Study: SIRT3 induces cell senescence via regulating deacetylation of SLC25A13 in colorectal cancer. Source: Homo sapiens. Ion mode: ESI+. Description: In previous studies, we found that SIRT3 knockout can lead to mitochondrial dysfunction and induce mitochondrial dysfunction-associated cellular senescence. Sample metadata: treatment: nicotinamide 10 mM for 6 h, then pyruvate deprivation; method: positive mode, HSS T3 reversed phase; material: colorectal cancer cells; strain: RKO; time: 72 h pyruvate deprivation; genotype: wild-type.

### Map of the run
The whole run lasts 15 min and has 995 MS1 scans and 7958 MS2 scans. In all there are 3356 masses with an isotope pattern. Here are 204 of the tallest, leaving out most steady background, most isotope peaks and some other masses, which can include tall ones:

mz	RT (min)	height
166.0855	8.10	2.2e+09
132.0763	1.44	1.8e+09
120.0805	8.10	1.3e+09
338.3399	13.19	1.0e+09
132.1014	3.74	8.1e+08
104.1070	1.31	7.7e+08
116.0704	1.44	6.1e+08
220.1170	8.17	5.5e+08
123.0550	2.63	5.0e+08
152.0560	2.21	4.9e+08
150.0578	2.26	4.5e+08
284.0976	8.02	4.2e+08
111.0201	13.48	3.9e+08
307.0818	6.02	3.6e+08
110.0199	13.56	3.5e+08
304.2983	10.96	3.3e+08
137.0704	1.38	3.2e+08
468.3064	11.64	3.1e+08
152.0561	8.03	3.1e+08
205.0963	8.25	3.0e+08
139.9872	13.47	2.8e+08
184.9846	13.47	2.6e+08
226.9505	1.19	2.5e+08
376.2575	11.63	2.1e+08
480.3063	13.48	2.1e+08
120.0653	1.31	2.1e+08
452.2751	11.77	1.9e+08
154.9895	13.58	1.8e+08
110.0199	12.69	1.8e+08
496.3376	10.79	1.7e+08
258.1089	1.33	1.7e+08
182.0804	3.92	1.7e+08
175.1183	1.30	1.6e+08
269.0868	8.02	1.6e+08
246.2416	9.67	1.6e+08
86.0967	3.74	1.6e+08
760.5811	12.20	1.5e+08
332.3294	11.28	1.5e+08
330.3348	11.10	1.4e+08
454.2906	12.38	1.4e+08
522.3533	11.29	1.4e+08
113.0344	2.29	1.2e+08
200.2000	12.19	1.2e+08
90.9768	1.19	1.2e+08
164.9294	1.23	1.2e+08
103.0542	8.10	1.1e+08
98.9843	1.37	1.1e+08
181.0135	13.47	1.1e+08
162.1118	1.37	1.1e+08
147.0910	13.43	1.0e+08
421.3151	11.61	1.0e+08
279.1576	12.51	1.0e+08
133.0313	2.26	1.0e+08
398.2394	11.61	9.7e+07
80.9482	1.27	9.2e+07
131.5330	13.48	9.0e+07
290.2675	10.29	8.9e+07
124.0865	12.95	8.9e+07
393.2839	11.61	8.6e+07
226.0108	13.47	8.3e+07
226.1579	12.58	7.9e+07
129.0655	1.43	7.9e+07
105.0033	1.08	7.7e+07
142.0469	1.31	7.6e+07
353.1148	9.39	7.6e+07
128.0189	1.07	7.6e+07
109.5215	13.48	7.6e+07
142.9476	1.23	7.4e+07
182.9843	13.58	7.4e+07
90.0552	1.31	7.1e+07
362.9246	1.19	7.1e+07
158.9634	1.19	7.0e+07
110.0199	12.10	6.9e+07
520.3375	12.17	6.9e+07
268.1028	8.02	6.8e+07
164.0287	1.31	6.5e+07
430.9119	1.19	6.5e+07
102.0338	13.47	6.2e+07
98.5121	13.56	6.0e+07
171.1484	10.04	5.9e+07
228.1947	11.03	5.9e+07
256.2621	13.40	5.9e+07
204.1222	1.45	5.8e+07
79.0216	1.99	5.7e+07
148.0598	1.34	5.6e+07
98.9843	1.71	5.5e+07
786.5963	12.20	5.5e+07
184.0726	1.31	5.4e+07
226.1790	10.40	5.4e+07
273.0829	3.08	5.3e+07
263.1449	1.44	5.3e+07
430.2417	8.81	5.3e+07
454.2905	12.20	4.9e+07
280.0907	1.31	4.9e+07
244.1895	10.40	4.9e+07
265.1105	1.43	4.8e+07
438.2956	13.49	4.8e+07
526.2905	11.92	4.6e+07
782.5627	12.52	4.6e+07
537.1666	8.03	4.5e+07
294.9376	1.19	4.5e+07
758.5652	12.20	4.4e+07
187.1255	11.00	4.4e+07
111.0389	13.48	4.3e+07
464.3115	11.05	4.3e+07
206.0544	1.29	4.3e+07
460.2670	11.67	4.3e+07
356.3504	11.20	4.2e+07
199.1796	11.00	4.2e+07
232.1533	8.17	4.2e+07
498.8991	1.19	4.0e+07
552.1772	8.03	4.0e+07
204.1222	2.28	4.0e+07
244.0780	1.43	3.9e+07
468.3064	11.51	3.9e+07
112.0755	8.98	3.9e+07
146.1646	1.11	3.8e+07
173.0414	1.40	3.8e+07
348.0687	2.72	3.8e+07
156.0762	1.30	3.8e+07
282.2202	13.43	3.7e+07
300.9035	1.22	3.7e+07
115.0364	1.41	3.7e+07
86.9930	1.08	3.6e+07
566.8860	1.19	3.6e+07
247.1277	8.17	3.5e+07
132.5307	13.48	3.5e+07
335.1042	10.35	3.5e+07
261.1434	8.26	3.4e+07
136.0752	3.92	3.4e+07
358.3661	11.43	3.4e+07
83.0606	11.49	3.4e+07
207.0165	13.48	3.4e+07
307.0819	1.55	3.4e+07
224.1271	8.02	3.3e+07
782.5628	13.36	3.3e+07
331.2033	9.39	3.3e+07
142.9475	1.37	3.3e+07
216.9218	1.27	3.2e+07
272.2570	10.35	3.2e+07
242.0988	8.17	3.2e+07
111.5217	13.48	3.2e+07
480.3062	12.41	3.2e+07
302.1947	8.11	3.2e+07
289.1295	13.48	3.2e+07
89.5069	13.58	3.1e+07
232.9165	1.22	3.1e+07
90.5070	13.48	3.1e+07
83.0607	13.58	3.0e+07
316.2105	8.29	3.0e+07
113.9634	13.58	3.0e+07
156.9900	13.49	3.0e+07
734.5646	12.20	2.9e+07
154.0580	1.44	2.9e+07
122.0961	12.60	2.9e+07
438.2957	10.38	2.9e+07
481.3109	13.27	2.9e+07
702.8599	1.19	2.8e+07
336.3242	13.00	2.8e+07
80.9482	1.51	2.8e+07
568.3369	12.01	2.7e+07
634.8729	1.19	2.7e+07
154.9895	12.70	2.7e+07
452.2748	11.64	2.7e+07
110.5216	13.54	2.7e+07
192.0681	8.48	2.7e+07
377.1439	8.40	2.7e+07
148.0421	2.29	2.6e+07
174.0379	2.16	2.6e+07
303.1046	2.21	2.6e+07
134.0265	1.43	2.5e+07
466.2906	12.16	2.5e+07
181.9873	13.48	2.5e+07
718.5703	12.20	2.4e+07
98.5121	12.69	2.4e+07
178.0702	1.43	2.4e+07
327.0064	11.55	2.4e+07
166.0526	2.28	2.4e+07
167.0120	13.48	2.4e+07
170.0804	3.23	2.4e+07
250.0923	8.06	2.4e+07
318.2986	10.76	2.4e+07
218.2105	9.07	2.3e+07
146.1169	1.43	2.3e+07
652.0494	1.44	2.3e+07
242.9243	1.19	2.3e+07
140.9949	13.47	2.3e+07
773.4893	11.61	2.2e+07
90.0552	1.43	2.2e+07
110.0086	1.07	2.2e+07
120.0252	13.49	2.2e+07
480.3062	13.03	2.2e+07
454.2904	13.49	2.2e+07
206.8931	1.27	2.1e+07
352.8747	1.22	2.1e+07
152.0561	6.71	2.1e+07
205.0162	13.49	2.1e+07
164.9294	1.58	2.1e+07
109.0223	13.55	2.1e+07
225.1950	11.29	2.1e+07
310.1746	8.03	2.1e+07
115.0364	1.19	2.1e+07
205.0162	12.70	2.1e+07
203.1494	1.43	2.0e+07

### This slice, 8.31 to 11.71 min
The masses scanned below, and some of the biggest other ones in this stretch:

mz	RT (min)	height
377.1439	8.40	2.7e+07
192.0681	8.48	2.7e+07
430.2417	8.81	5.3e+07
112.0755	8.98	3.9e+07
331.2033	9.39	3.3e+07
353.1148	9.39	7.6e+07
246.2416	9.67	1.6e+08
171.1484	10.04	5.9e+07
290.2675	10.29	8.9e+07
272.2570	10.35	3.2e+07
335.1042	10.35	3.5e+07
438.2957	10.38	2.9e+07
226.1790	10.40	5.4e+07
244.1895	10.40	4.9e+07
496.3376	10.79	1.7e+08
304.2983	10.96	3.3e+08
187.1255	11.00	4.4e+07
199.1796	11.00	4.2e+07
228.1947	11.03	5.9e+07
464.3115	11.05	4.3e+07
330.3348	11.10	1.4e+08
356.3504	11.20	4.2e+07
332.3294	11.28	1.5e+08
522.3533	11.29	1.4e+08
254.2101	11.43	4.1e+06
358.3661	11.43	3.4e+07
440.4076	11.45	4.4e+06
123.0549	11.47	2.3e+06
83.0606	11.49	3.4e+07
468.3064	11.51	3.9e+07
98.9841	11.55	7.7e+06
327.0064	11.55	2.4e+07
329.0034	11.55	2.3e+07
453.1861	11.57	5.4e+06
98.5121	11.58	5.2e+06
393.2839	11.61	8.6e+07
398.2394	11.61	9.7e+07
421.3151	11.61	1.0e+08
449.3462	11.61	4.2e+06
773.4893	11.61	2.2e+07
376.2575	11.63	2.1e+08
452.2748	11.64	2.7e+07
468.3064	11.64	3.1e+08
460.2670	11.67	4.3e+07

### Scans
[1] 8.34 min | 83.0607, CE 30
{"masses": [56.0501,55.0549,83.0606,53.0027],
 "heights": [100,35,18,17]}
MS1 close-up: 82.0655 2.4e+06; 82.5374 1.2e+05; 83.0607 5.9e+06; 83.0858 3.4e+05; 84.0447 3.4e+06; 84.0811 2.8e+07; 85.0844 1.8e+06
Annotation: Likely formula C4H6N2 ([M+H]+, ion C4H7N2+).
Structure candidates for C4H6N2 [M+H]+, most likely first:
- Fomepizole, Cc1cn[nH]c1 0.23
- 4-methylimidazole, Cc1cnc[nH]1 0.06
- 1-Methylimidazole, Cn1ccnc1 0.05
- 2-Methylimidazole, Cc1ncc[nH]1 0.04
- other 0.62
Peak assignments:
- 83.0606: precursor
- 56.0501: C3H6N+

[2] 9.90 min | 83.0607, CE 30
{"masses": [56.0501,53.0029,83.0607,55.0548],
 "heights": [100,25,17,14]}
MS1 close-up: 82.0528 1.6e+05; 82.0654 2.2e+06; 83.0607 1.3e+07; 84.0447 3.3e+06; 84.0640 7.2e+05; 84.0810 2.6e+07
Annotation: Likely formula C4H6N2 ([M+H]+, ion C4H7N2+).
Structure candidates for C4H6N2 [M+H]+, most likely first:
- Fomepizole, Cc1cn[nH]c1 0.23
- 4-methylimidazole, Cc1cnc[nH]1 0.06
- 1-Methylimidazole, Cn1ccnc1 0.05
- 2-Methylimidazole, Cc1ncc[nH]1 0.04
- other 0.62
Peak assignments:
- 83.0607: precursor
- 56.0501: C3H6N+

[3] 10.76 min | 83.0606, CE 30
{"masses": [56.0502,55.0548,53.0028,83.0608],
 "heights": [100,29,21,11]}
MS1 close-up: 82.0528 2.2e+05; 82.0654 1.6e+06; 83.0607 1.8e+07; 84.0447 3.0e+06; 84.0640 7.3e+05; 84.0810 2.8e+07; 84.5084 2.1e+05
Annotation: Likely formula C4H6N2 ([M+H]+, ion C4H7N2+).
Structure candidates for C4H6N2 [M+H]+, most likely first:
- Fomepizole, Cc1cn[nH]c1 0.23
- 4-methylimidazole, Cc1cnc[nH]1 0.06
- 1-Methylimidazole, Cn1ccnc1 0.05
- 2-Methylimidazole, Cc1ncc[nH]1 0.04
- other 0.62
Peak assignments:
- 83.0608: precursor
- 56.0502: C3H6N+

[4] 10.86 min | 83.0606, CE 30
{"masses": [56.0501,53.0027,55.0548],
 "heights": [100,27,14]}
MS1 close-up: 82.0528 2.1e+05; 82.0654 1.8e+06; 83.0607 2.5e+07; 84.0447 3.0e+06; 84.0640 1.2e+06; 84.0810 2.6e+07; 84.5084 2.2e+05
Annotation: Likely formula C4H6N2 ([M+H]+, ion C4H7N2+).
Structure candidates for C4H6N2 [M+H]+, most likely first:
- Fomepizole, Cc1cn[nH]c1 0.23
- 4-methylimidazole, Cc1cnc[nH]1 0.06
- 1-Methylimidazole, Cn1ccnc1 0.05
- 2-Methylimidazole, Cc1ncc[nH]1 0.04
- other 0.62
Peak assignments:
- 56.0501: C3H6N+

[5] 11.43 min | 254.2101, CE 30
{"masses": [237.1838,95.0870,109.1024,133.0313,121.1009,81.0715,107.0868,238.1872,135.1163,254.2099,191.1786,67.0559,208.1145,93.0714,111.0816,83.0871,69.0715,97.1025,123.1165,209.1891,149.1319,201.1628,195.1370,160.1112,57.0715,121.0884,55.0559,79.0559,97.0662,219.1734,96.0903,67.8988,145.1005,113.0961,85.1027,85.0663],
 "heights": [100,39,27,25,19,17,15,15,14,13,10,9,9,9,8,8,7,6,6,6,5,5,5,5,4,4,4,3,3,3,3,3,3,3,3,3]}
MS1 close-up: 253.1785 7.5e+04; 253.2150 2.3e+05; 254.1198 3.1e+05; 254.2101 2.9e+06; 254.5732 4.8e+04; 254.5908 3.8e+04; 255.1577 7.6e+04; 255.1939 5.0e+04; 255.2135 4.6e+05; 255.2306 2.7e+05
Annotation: Ion formula probably C15H28NO2+. The call may need more than this one scan.

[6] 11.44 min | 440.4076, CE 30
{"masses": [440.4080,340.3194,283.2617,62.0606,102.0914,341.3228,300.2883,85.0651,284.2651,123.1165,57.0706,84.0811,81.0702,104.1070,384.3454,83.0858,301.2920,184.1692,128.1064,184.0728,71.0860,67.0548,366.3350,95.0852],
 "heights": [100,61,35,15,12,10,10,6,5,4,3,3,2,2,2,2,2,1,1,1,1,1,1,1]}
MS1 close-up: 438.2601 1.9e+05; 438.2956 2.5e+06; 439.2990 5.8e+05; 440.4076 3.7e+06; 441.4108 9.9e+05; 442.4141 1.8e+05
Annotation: Likely formula C27H53NO3 ([M+H]+, ion C27H54NO3+).

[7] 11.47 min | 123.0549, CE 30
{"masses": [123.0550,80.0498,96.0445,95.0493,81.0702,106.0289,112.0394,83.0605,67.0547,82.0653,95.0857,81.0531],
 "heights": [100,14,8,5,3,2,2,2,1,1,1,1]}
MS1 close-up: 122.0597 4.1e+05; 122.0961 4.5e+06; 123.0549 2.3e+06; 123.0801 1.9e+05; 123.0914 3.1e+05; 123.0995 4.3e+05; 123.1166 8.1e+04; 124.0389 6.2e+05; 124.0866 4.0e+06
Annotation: Tentatively Nicotinamide, NC(=O)c1cccnc1 (C6H6N2O, [M+H]+).
Structure candidates for C6H6N2O [M+H]+, most likely first:
- Nicotinamide, NC(=O)c1cccnc1 0.57
- other 0.43
Peak assignments:
- 123.0550: precursor
- 106.0289: C6H4NO+
- 96.0445: C5H6NO+
- 80.0498: C5H6N+
- 67.0547: C5H7+

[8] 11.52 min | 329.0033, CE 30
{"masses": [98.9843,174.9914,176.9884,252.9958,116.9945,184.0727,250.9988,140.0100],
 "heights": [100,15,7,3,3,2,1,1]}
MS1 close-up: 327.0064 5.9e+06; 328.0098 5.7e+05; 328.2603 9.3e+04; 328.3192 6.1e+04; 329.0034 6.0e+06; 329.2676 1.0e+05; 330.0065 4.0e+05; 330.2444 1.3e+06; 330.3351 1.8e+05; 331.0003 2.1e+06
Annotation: Ion formula probably C9H19Cl3O4P+. What was isolated is the M+2 isotope of that ion.

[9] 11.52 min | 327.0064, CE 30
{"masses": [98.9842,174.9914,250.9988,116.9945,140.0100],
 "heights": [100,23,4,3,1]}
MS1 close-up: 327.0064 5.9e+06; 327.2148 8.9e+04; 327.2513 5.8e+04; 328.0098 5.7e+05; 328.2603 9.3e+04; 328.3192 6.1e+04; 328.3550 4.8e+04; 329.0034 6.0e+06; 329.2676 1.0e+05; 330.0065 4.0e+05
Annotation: Ion formula probably C9H19Cl3O4P+.

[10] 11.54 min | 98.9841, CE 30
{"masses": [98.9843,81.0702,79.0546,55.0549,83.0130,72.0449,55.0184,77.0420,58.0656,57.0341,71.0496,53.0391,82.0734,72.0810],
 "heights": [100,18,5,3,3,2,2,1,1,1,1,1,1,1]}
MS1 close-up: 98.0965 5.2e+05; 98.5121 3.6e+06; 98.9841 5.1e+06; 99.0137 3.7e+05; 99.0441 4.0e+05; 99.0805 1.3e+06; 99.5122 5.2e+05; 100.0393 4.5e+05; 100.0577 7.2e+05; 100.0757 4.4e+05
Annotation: Ion formula H4O4P+; adduct and structure open. May be an in-source fragment. The spectrum may be mixed.

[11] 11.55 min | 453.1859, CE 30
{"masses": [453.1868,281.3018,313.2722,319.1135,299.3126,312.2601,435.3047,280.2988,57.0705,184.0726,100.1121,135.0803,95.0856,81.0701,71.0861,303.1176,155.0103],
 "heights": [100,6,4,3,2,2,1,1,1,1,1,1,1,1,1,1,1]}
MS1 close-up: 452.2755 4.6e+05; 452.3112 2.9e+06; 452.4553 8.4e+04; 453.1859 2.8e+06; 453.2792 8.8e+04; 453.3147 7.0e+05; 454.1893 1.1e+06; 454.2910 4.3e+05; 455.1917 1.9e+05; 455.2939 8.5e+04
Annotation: Ion formula C24H30NaO7+; adduct and structure open. Another ion of the same compound would help confirm this.

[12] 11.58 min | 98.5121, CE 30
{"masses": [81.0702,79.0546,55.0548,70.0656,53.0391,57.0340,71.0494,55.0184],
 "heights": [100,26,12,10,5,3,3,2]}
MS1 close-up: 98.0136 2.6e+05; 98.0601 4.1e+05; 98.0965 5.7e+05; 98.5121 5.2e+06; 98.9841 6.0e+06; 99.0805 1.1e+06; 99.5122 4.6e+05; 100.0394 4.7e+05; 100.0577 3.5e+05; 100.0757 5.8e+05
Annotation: No annotation. The spectrum may be mixed.

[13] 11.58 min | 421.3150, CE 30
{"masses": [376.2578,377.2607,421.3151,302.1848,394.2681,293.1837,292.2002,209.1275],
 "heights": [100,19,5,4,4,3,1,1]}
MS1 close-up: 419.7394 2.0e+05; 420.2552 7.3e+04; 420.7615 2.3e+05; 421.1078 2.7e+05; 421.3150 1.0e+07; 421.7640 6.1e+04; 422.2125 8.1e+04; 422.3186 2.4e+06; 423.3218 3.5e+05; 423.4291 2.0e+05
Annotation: Neutral losses: C2H7N to 376.2578. Candidate ion formulas, none certain: C23H41N4O3+ 0.42.

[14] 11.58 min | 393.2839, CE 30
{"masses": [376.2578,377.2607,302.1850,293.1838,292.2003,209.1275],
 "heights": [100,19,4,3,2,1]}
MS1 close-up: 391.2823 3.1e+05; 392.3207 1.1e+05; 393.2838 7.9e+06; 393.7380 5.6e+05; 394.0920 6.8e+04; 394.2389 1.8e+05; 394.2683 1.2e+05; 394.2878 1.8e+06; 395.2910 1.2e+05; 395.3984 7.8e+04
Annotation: Tentatively CC(C)(C)C(=O)Nc1cc(NC(=O)C(C)(C)C)cc(NC(=O)C(C)(C)C)c1 (C21H33N3O3, [M+NH4]+). Class: Benzene and substituted derivatives.
Structure candidates for C21H33N3O3 [M+NH4]+, most likely first:
- CC(C)(C)C(=O)Nc1cc(NC(=O)C(C)(C)C)cc(NC(=O)C(C)(C)C)c1 0.66
- N-[3,5-bis(2-methylbutanoylamino)phenyl]-2-methylbutanamide, CCC(C)C(=O)Nc1cc(NC(=O)C(C)CC)cc(NC(=O)C(C)CC)c1 0.05
- other 0.29
Peak assignments:
- 376.2578: C21H34N3O3+

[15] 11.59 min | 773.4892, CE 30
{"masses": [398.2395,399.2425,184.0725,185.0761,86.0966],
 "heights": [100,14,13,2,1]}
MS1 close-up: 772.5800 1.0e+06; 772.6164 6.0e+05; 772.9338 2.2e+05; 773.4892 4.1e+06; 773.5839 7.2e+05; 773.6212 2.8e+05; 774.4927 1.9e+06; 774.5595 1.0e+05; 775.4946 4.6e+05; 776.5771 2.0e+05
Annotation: Elutes with scan 14, and together they fit one molecule, C21H33N3O3, as [M+NH4]+ there and [2M+Na]+ here. Tentatively CC(C)(C)C(=O)Nc1cc(NC(=O)C(C)(C)C)cc(NC(=O)C(C)(C)C)c1 (C21H33N3O3, [2M+Na]+). Class: Benzene and substituted derivatives. Another ion of the same compound would help confirm this.
Peak assignments:
- 398.2395: C18H32N5O5+

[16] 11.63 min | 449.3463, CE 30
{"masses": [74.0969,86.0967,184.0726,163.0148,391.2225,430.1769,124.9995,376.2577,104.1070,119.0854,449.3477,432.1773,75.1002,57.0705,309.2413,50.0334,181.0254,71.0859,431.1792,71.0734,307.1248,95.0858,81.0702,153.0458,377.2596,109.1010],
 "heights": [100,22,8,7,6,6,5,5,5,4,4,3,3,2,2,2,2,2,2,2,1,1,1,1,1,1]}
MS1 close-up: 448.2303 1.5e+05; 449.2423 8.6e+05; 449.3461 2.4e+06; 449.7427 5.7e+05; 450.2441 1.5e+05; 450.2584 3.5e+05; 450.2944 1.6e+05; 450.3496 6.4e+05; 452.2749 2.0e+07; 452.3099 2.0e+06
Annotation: Low-mass fragments fit 86.0967 C5H12N+, 74.0969 C4H12N+. Candidate ion formulas, none certain: C25H45N4O3+ 0.40.

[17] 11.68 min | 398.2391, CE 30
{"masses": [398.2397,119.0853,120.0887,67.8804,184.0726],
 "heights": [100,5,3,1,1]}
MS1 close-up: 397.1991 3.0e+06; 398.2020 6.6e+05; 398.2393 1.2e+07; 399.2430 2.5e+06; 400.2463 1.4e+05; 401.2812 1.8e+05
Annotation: Comes out with scan 14, and the two masses fit one molecule, C21H33N3O3, as [M+NH4]+ there and [M+Na]+ here. Tentatively CC(C)(C)C(=O)Nc1cc(NC(=O)C(C)(C)C)cc(NC(=O)C(C)(C)C)c1 (C21H33N3O3, [M+Na]+). Class: Benzene and substituted derivatives. Another ion of the same compound would help confirm this.
Peak assignments:
- 398.2397: precursor
- 119.0853: C9H11+

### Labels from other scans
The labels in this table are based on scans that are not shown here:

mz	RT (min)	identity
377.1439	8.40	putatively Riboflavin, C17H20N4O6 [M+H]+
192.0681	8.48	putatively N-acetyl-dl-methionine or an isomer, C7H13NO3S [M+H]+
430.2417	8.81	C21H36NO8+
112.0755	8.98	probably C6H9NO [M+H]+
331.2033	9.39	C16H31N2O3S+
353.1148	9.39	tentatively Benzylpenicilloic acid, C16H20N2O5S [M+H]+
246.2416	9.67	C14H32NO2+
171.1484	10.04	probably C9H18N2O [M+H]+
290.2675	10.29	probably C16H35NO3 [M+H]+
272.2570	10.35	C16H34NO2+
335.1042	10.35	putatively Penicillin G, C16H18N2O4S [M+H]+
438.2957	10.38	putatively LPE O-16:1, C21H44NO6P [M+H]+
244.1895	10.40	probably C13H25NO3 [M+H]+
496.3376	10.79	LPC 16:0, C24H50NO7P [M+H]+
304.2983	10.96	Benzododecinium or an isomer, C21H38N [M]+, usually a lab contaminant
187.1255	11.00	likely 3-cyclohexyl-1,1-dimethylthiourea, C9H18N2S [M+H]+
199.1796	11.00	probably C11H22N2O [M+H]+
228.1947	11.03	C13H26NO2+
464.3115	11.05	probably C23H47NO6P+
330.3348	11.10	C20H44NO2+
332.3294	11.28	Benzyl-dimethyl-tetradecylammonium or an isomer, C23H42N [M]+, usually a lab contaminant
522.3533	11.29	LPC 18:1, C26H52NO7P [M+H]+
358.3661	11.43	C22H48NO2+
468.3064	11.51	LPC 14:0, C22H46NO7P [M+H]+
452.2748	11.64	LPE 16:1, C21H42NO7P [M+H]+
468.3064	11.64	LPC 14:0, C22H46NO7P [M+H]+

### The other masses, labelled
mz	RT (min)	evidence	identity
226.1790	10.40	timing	probably [M+H-H2O]+ of the molecule that gives 244.1895 (C13H25NO3)
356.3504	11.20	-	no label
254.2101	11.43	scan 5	tentatively C15H28NO2+
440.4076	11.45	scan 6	probably C27H53NO3 [M+H]+
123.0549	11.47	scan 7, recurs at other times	tentatively Nicotinamide, C6H6N2O [M+H]+ (perhaps background, or a peak's tail)
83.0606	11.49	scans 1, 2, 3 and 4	probably C4H6N2 [M+H]+
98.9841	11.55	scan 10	probably H4O4P+ (the spectrum may be mixed)
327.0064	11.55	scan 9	tentatively C9H19Cl3O4P+
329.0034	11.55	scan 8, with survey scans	probably an isotope peak of 327.0064
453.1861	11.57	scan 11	probably C24H30NaO7+
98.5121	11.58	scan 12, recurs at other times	no label (perhaps background, or a peak's tail)
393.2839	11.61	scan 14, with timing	probably [M+NH4]+ of the molecule that gives 398.2394 (C21H33N3O3), usually a lab contaminant
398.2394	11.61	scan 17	tentatively CC(C)(C)C(=O)Nc1cc(NC(=O)C(C)(C)C)cc(NC(=O)C(C)(C)C)c1, C21H33N3O3 [M+Na]+, usually a lab contaminant
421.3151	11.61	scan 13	no label
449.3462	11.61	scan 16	no label
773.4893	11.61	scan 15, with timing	probably [2M+Na]+ of the molecule that gives 398.2394 (C21H33N3O3), usually a lab contaminant
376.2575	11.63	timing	probably [M+H]+ of the molecule that gives 398.2394 (C21H33N3O3), usually a lab contaminant
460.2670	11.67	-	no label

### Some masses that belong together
- At 10.40 min, 2 masses probably come from one molecule, C13H25NO3: 244.1895 [M+H]+ and 226.1790 [M+H-H2O]+.
- At 11.61 min, 4 masses probably come from one molecule, tentatively CC(C)(C)C(=O)Nc1cc(NC(=O)C(C)(C)C)cc(NC(=O)C(C)(C)C)c1 (C21H33N3O3), usually a lab contaminant: 398.2394 [M+Na]+, 376.2575 [M+H]+, 393.2839 [M+NH4]+ and 773.4893 [2M+Na]+.